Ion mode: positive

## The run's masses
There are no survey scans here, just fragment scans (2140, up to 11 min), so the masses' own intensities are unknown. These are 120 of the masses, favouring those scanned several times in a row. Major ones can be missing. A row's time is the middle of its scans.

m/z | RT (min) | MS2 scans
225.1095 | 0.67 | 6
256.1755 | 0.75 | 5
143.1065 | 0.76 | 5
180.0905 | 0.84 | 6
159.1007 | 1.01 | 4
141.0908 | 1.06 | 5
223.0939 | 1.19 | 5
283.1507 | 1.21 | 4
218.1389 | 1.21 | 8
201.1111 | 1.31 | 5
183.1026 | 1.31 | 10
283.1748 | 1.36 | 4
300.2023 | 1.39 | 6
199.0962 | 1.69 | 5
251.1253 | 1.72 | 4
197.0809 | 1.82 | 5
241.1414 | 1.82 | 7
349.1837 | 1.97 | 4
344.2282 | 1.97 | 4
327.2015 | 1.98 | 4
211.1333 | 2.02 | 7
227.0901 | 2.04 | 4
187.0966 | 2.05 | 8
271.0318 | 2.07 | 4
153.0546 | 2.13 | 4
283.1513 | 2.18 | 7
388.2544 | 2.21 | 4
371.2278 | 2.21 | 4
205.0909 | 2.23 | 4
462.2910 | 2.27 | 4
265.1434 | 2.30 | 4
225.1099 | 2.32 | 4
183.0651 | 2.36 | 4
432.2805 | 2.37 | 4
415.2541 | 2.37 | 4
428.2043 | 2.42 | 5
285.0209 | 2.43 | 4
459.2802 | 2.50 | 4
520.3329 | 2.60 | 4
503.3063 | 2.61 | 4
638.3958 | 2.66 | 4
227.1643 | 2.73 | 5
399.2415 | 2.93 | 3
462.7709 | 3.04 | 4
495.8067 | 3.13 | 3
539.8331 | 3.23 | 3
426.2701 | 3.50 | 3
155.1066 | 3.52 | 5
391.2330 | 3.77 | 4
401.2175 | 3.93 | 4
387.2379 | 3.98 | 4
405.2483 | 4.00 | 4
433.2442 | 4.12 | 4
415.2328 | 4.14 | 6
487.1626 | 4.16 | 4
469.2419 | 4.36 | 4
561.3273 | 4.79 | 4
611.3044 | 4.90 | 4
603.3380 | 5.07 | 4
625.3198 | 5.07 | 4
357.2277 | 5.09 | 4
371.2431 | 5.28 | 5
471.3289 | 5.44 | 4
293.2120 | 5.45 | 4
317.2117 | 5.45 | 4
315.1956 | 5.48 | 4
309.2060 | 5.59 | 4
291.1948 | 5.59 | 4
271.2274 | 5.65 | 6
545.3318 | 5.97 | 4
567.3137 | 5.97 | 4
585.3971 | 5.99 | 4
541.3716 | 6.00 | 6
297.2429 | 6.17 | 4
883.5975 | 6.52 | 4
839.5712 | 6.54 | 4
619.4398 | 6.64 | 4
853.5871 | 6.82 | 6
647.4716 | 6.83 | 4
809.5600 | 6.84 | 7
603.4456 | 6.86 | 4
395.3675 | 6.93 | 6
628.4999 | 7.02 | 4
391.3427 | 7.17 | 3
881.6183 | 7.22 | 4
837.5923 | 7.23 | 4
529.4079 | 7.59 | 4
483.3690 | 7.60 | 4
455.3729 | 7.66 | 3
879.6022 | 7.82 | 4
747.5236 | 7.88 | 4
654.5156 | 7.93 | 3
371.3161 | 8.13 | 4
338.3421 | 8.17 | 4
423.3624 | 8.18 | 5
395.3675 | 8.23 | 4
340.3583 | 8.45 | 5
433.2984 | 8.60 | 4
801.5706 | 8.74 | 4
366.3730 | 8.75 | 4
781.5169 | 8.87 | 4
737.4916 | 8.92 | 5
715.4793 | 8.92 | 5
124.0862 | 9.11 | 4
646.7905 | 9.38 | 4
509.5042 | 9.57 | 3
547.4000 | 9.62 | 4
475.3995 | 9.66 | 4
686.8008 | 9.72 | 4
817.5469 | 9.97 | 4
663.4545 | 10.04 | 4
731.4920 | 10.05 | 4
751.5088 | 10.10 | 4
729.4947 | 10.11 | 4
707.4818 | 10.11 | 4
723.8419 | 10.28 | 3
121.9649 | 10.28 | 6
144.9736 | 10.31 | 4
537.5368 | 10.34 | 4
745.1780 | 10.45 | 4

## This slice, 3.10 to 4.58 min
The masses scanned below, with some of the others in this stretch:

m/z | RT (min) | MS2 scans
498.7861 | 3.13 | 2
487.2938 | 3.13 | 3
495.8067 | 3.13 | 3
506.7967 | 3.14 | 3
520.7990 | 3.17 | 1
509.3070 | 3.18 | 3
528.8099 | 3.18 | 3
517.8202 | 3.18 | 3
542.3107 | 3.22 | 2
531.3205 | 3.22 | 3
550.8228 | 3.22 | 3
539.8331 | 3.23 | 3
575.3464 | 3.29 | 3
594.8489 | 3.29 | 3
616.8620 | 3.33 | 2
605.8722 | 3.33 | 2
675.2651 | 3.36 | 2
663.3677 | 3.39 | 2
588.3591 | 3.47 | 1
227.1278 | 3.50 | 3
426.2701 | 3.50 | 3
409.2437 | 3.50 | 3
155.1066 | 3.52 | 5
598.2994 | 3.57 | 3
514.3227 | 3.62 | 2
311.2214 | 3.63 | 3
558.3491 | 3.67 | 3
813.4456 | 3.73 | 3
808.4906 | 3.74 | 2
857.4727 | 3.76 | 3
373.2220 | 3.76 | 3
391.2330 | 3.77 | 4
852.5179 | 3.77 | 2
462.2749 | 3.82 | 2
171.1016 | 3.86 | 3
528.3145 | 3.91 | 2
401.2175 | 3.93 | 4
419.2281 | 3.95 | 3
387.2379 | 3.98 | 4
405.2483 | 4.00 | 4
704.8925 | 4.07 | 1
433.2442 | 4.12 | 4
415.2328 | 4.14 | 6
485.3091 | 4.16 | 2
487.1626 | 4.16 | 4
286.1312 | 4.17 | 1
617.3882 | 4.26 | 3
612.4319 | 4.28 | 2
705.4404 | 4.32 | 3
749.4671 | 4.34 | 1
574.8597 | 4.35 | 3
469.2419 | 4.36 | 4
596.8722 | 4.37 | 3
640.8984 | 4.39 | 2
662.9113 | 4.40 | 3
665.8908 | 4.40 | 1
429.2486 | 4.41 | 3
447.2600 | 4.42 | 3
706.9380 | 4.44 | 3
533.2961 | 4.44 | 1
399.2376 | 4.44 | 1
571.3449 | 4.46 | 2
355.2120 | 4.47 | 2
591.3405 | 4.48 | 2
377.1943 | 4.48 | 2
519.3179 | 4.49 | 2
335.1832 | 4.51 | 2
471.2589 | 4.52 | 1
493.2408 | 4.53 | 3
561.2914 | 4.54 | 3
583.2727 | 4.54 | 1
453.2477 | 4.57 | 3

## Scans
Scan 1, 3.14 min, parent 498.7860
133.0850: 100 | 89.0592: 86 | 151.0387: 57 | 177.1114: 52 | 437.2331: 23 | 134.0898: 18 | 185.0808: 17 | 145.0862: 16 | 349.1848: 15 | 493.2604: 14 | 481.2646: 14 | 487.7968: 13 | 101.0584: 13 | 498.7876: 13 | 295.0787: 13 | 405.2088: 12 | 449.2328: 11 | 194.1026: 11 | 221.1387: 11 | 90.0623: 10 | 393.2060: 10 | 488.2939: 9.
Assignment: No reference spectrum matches. No confident formula. Low-mass fragments fit 145.0862 C7H13O3+, 89.0592 C4H9O2+. Often a marker: 89.0592 (polyethylene glycol unit); isomers are possible.

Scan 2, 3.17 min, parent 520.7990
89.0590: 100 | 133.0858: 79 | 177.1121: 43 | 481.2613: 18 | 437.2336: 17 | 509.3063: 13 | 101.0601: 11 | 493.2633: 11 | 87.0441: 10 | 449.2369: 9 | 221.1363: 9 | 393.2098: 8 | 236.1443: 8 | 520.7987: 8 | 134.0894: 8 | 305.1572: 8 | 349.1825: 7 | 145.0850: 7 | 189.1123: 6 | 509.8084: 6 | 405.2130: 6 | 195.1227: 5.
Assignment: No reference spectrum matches. No confident formula. Low-mass fragments fit 133.0858 C6H13O3+, 101.0601 C5H9O2+, 89.0590 C4H9O2+, 87.0441 C4H7O2+. Often a marker: 133.0858 (polyethylene glycol unit), 89.0590 (polyethylene glycol unit); isomers are possible.

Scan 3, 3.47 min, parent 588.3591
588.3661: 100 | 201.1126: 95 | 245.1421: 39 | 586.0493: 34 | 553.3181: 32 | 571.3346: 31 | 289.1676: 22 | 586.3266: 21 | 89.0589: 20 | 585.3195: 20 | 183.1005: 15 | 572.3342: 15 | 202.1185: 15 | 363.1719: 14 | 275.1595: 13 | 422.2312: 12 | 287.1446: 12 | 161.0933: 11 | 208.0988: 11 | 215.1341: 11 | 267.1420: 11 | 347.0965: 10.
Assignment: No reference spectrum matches. No confident formula. Low-mass fragments fit 89.0589 C4H9O2+. Often a marker: 89.0589 (polyethylene glycol unit); isomers are possible.

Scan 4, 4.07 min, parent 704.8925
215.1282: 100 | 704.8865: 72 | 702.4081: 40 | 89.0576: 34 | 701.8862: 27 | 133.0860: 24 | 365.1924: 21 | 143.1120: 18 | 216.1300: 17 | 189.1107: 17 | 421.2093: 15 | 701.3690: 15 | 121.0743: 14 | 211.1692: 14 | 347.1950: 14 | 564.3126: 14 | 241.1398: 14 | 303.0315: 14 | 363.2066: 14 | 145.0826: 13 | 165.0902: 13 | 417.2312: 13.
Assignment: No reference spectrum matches. No confident formula. Low-mass fragments fit 133.0860 C6H13O3+. Often a marker: 133.0860 (polyethylene glycol unit); isomers are possible.

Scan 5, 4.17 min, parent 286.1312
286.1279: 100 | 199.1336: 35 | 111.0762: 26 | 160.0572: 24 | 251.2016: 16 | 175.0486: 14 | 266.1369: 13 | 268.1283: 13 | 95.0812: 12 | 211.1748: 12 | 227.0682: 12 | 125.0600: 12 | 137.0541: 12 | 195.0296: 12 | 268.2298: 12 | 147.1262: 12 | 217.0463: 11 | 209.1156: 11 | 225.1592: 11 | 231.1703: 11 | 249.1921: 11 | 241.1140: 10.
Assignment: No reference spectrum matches. No confident formula. Low-mass fragments fit 125.0600 C7H9O2+.

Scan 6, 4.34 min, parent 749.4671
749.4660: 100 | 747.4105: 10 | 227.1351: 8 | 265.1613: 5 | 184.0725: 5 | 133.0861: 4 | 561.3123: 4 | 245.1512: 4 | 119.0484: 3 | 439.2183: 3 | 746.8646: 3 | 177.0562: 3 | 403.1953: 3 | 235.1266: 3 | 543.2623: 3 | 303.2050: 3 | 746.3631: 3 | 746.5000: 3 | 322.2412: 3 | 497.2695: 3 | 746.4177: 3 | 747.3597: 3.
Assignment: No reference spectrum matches. No confident formula. Low-mass fragments fit 133.0861 C6H13O3+. Often a marker: 133.0861 (polyethylene glycol unit); isomers are possible.

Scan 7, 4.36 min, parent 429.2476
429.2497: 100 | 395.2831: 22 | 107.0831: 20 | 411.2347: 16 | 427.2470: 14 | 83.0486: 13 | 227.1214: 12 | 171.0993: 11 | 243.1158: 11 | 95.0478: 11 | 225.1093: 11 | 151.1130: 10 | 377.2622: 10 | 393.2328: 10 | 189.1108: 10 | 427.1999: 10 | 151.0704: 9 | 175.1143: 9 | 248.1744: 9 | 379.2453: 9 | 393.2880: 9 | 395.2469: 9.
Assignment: Tentative composition C22H37O8+. This scan alone may not settle the call.

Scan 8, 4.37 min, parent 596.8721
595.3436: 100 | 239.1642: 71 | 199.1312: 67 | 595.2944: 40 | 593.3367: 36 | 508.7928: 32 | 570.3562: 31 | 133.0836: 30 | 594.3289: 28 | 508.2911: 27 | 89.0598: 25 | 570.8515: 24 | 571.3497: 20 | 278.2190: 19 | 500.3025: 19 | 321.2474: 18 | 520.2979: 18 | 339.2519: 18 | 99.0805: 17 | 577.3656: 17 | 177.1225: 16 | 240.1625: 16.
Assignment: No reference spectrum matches. No confident formula. Low-mass fragments fit 99.0805 C6H11O+, 89.0598 C4H9O2+. Often a marker: 89.0598 (polyethylene glycol unit); isomers are possible.

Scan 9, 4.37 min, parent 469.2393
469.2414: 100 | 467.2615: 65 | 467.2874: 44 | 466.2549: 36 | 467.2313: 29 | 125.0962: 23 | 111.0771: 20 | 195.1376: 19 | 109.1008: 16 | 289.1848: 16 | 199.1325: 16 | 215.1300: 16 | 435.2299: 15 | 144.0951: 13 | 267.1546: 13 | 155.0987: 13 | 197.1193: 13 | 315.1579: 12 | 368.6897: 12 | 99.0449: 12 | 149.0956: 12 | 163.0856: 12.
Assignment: Tentative composition C22H38NaO9+. This ion alone may not settle the call. Much of the strong signal is not assigned to this ion.

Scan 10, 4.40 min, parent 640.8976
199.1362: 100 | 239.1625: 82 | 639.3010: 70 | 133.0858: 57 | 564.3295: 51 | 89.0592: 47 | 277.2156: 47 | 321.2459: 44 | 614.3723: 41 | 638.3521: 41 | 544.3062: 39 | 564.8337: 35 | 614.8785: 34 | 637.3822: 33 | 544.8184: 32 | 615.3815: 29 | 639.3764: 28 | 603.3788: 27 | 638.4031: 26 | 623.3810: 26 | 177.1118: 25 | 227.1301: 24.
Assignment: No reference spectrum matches. No confident formula. Low-mass fragments fit 133.0858 C6H13O3+, 89.0592 C4H9O2+. Often a marker: 133.0858 (polyethylene glycol unit), 89.0592 (polyethylene glycol unit); isomers are possible.

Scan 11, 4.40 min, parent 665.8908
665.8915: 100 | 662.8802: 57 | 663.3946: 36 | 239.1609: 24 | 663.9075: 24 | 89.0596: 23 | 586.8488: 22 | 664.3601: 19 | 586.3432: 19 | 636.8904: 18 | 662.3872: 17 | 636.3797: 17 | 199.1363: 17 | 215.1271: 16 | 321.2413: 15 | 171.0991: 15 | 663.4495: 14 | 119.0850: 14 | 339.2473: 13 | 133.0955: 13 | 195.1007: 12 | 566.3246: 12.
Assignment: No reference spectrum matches. No confident formula. Low-mass fragments fit 119.0850 C9H11+, 89.0596 C4H9O2+. Often a marker: 89.0596 (polyethylene glycol unit); isomers are possible.

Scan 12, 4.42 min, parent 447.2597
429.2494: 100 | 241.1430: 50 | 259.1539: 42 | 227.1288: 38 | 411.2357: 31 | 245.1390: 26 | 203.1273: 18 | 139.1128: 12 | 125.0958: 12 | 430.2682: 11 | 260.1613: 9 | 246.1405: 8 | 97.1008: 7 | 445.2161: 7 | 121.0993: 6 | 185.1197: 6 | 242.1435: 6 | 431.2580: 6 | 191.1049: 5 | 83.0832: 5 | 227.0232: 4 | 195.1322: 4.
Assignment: Tentative composition C22H39O9+.
Peak formulas, by exact mass: 429.2494 C22H37O8+ (loss of H2O); 411.2357 C22H35O7+ (loss of 2 H2O); 259.1539 C13H23O5+; 245.1390 C12H21O5+; 241.1430 C13H21O4+; 203.1273 C10H19O4+; 125.0958 C8H13O+; 97.1008 C7H13+

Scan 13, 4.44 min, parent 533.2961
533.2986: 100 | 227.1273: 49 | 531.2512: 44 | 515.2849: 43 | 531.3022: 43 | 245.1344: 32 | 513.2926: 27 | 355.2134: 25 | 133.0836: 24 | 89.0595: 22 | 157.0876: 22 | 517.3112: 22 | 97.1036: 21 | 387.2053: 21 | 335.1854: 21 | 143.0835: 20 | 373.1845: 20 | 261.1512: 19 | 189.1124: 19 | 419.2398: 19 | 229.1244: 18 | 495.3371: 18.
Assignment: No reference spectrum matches. No confident formula. Neutral losses: H2O to 515.2849. Low-mass fragments fit 89.0595 C4H9O2+. Often a marker: 89.0595 (polyethylene glycol unit); isomers are possible.

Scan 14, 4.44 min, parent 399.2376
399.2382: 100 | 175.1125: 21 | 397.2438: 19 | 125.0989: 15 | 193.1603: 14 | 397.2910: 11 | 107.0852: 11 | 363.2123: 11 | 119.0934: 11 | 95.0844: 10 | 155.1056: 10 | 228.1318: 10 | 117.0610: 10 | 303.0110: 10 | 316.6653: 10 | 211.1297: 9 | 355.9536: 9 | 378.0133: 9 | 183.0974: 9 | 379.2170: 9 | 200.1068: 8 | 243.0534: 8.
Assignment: Tentative composition C21H35O7+.

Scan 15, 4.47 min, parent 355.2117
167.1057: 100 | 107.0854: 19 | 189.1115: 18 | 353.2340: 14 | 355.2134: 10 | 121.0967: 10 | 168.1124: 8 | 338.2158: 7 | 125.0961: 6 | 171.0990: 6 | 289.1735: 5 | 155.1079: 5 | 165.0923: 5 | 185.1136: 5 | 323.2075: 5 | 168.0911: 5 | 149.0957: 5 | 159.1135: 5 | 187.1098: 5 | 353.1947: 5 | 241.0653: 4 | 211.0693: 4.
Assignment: Tentative composition C19H31O6+.
Peak formulas, by exact mass: 355.2134 precursor; 189.1115 C9H17O4+; 167.1057 C10H15O2+; 149.0957 C10H13O+; 125.0961 C8H13O+; 107.0854 C8H11+

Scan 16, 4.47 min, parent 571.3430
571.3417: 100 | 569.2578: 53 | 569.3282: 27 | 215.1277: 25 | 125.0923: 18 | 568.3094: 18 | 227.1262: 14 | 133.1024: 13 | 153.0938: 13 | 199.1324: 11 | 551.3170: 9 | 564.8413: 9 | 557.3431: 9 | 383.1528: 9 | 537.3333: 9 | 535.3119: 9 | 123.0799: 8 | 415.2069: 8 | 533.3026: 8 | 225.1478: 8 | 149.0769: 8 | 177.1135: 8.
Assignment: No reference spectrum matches. No confident formula.

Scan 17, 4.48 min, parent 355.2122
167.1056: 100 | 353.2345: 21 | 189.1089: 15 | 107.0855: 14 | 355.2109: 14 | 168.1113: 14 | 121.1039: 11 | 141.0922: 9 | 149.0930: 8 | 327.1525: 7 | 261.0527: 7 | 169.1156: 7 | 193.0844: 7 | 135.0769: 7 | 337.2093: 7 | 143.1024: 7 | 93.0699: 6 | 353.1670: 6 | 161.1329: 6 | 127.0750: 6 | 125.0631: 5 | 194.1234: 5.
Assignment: Tentative composition C19H31O6+. This scan alone may not settle the call.
Peak formulas, by exact mass: 355.2109 precursor; 167.1056 C10H15O2+; 161.1329 C12H17+; 127.0750 C7H11O2+; 107.0855 C8H11+; 93.0699 C7H9+

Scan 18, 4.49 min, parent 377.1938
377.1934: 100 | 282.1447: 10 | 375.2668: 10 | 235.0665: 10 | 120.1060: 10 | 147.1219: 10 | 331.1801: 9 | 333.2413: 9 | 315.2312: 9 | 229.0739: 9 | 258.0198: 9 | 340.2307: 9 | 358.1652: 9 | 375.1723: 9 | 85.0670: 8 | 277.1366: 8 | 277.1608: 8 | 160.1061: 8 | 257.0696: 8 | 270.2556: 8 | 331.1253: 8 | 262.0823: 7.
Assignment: Tentative composition C19H30NaO6+. This ion alone may not settle the call.

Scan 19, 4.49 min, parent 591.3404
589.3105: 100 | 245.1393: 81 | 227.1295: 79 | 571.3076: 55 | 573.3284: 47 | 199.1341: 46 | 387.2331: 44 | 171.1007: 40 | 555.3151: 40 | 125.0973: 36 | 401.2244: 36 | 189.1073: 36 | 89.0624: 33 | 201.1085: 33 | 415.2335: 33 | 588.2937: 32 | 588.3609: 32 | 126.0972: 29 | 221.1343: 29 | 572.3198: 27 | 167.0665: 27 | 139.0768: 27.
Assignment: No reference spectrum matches. No confident formula. Neutral losses: H2O to 573.3284.

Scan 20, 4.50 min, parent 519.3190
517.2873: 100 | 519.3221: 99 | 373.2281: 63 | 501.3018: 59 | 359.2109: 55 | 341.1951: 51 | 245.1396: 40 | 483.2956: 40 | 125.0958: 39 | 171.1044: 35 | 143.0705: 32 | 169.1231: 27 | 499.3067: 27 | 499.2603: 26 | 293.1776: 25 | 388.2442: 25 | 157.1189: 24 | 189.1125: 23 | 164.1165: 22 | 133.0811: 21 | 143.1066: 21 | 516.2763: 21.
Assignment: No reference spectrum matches. No confident formula. Neutral losses: 2 H2O to 483.2956. Low-mass fragments fit 143.1066 C8H15O2+, 143.0705 C7H11O3+, 125.0958 C8H13O+.

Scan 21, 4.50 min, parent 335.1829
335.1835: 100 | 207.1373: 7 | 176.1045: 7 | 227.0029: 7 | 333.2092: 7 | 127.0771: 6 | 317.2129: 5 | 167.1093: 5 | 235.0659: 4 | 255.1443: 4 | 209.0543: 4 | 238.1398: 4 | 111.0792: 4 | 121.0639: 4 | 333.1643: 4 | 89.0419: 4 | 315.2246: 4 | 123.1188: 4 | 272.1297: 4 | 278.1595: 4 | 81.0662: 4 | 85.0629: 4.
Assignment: Tentative composition C17H28NaO5+. The call may need more than this one scan.

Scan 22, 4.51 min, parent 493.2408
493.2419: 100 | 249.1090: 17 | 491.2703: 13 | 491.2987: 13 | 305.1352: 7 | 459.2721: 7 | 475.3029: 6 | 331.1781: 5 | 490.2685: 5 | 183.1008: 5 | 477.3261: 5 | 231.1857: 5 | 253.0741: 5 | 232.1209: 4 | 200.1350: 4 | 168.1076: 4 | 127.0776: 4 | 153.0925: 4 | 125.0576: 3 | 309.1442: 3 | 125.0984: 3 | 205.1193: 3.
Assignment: Tentative composition C24H38NaO9+. This ion alone may not settle the call.

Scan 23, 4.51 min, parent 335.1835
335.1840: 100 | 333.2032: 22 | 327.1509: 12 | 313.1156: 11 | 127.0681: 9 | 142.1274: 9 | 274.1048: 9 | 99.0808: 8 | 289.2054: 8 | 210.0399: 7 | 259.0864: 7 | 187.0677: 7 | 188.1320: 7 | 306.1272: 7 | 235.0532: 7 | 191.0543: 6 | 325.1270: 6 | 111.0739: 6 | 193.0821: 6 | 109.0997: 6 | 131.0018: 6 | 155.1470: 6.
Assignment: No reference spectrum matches. No confident formula. Low-mass fragments fit 99.0808 C6H11O+.

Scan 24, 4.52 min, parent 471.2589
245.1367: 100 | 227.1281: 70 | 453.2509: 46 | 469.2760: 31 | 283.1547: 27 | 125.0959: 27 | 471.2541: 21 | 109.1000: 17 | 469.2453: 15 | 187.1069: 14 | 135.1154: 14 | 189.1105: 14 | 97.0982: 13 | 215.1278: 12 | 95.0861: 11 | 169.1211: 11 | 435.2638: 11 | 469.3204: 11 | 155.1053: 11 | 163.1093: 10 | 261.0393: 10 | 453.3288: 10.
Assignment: Tentative composition C24H39O9+.
Peak formulas, by exact mass: 471.2541 precursor; 283.1547 C15H23O5+; 245.1367 C12H21O5+; 227.1281 C12H19O4+; 215.1278 C11H19O4+; 169.1211 C10H17O2+; 125.0959 C8H13O+; 109.1000 C8H13+; 95.0861 C7H11+

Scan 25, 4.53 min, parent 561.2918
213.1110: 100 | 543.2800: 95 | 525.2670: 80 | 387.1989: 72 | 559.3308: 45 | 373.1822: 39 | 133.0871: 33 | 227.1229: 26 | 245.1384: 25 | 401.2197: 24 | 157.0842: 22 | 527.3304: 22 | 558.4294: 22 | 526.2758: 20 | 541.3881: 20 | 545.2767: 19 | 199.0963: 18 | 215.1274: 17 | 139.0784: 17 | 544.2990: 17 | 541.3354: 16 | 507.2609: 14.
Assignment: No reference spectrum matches. No confident formula. Neutral losses: H2O to 543.2800, 3 H2O to 507.2609.

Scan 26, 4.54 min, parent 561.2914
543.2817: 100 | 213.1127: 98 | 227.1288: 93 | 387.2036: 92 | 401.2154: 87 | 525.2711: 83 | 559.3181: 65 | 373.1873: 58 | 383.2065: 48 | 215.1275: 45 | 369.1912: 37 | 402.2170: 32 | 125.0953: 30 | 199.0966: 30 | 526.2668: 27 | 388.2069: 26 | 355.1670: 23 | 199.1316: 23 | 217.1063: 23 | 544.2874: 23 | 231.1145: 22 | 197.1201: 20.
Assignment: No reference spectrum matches. Ranked ion formulas (unconfirmed): C28H41N4O8+, score 0.28. Neutral losses: H2O to 543.2817, 2 H2O to 525.2711.

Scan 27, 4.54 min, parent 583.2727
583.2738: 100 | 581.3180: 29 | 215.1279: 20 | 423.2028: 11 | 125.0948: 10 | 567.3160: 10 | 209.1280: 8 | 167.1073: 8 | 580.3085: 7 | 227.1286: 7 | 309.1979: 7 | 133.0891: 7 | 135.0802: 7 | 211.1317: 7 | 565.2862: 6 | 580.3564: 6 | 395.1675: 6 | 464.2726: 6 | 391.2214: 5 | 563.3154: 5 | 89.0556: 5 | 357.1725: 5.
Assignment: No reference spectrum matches. No confident formula. Low-mass fragments fit 135.0802 C9H11O+.

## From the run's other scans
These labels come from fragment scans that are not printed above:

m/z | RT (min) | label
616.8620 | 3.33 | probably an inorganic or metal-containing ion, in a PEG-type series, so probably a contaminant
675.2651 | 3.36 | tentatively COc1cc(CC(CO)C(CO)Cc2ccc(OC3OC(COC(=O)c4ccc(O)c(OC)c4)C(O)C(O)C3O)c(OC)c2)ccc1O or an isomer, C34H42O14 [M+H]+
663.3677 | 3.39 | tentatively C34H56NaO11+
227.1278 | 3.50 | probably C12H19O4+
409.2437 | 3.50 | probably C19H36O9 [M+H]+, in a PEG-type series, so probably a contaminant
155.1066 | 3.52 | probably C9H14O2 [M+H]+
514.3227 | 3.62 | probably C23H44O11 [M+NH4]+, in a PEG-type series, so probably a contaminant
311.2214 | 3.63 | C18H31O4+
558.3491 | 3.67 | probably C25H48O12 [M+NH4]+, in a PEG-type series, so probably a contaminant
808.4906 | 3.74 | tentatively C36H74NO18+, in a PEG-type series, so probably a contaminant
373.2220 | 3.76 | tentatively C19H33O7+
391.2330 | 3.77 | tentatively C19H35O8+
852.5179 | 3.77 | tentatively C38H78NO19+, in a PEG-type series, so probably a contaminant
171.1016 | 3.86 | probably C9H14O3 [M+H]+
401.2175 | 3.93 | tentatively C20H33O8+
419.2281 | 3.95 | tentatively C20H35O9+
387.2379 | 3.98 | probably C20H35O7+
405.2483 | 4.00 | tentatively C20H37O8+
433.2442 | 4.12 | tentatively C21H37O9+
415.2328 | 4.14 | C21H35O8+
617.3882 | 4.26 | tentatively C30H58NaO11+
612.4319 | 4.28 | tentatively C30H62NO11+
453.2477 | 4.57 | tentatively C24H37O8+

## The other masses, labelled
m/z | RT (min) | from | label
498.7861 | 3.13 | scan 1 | unassigned
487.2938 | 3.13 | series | probably an ethoxylated polymer, in a series 44.026 Da apart in neutral mass
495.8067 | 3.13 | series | probably an ethoxylated polymer, in a series 44.026 Da apart in neutral mass
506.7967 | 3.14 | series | probably an ethoxylated polymer, in a series 44.026 Da apart in neutral mass
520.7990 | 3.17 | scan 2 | unassigned
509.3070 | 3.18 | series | probably an ethoxylated polymer, in a series 44.026 Da apart in neutral mass
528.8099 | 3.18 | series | probably an ethoxylated polymer, in a series 44.026 Da apart in neutral mass
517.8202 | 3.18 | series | probably an ethoxylated polymer, in a series 44.026 Da apart in neutral mass
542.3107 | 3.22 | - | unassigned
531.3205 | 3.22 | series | probably an ethoxylated polymer, in a series 44.026 Da apart in neutral mass
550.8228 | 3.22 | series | probably an ethoxylated polymer, in a series 44.026 Da apart in neutral mass
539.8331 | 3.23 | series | probably an ethoxylated polymer, in a series 44.026 Da apart in neutral mass
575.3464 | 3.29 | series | probably an ethoxylated polymer, in a series 44.026 Da apart in neutral mass
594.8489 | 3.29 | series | probably an ethoxylated polymer, in a series 44.026 Da apart in neutral mass
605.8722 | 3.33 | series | probably an ethoxylated polymer, in a series 44.026 Da apart in neutral mass
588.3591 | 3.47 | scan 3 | unassigned
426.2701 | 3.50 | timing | probably [M+NH4]+ of the molecule that gives 409.2437 (C19H36O9), in a PEG-type series, so probably a contaminant
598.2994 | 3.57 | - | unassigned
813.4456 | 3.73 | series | probably an ethoxylated polymer, in a series 44.026 Da apart in neutral mass
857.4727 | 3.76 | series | probably an ethoxylated polymer, in a series 44.026 Da apart in neutral mass
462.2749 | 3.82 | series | probably an ethoxylated polymer, in a series 44.026 Da apart in neutral mass
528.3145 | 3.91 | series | probably an ethoxylated polymer, in a series 44.026 Da apart in neutral mass
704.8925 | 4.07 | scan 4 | unassigned
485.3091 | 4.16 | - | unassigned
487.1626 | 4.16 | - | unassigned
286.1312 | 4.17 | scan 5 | unassigned
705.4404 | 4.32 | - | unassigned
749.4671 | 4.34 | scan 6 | unassigned
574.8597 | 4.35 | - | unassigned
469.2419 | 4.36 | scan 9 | tentatively C22H38NaO9+ (the spectrum may be mixed)
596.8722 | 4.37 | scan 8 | unassigned
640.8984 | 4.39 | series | probably an ethoxylated polymer, in a series 44.026 Da apart in neutral mass
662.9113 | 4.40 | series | probably an ethoxylated polymer, in a series 44.026 Da apart in neutral mass
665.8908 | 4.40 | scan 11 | unassigned
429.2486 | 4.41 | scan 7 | tentatively C22H37O8+
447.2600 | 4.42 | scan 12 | tentatively C22H39O9+
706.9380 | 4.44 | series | probably an ethoxylated polymer, in a series 44.026 Da apart in neutral mass
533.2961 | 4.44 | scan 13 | unassigned
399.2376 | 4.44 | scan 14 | tentatively C21H35O7+
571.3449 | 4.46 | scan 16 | unassigned
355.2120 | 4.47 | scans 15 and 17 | tentatively C19H31O6+
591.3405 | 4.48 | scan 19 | unassigned
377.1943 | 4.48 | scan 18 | tentatively C19H30NaO6+
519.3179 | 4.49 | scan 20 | unassigned
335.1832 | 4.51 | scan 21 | tentatively C17H28NaO5+
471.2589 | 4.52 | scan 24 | tentatively C24H39O9+
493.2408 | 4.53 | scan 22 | tentatively C24H38NaO9+
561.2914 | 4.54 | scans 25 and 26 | unassigned
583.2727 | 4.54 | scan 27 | unassigned

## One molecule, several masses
- At 3.50 min, 2 masses probably come from one molecule, C19H36O9, in a PEG-type series, so probably a contaminant: 409.2437 [M+H]+ and 426.2701 [M+NH4]+.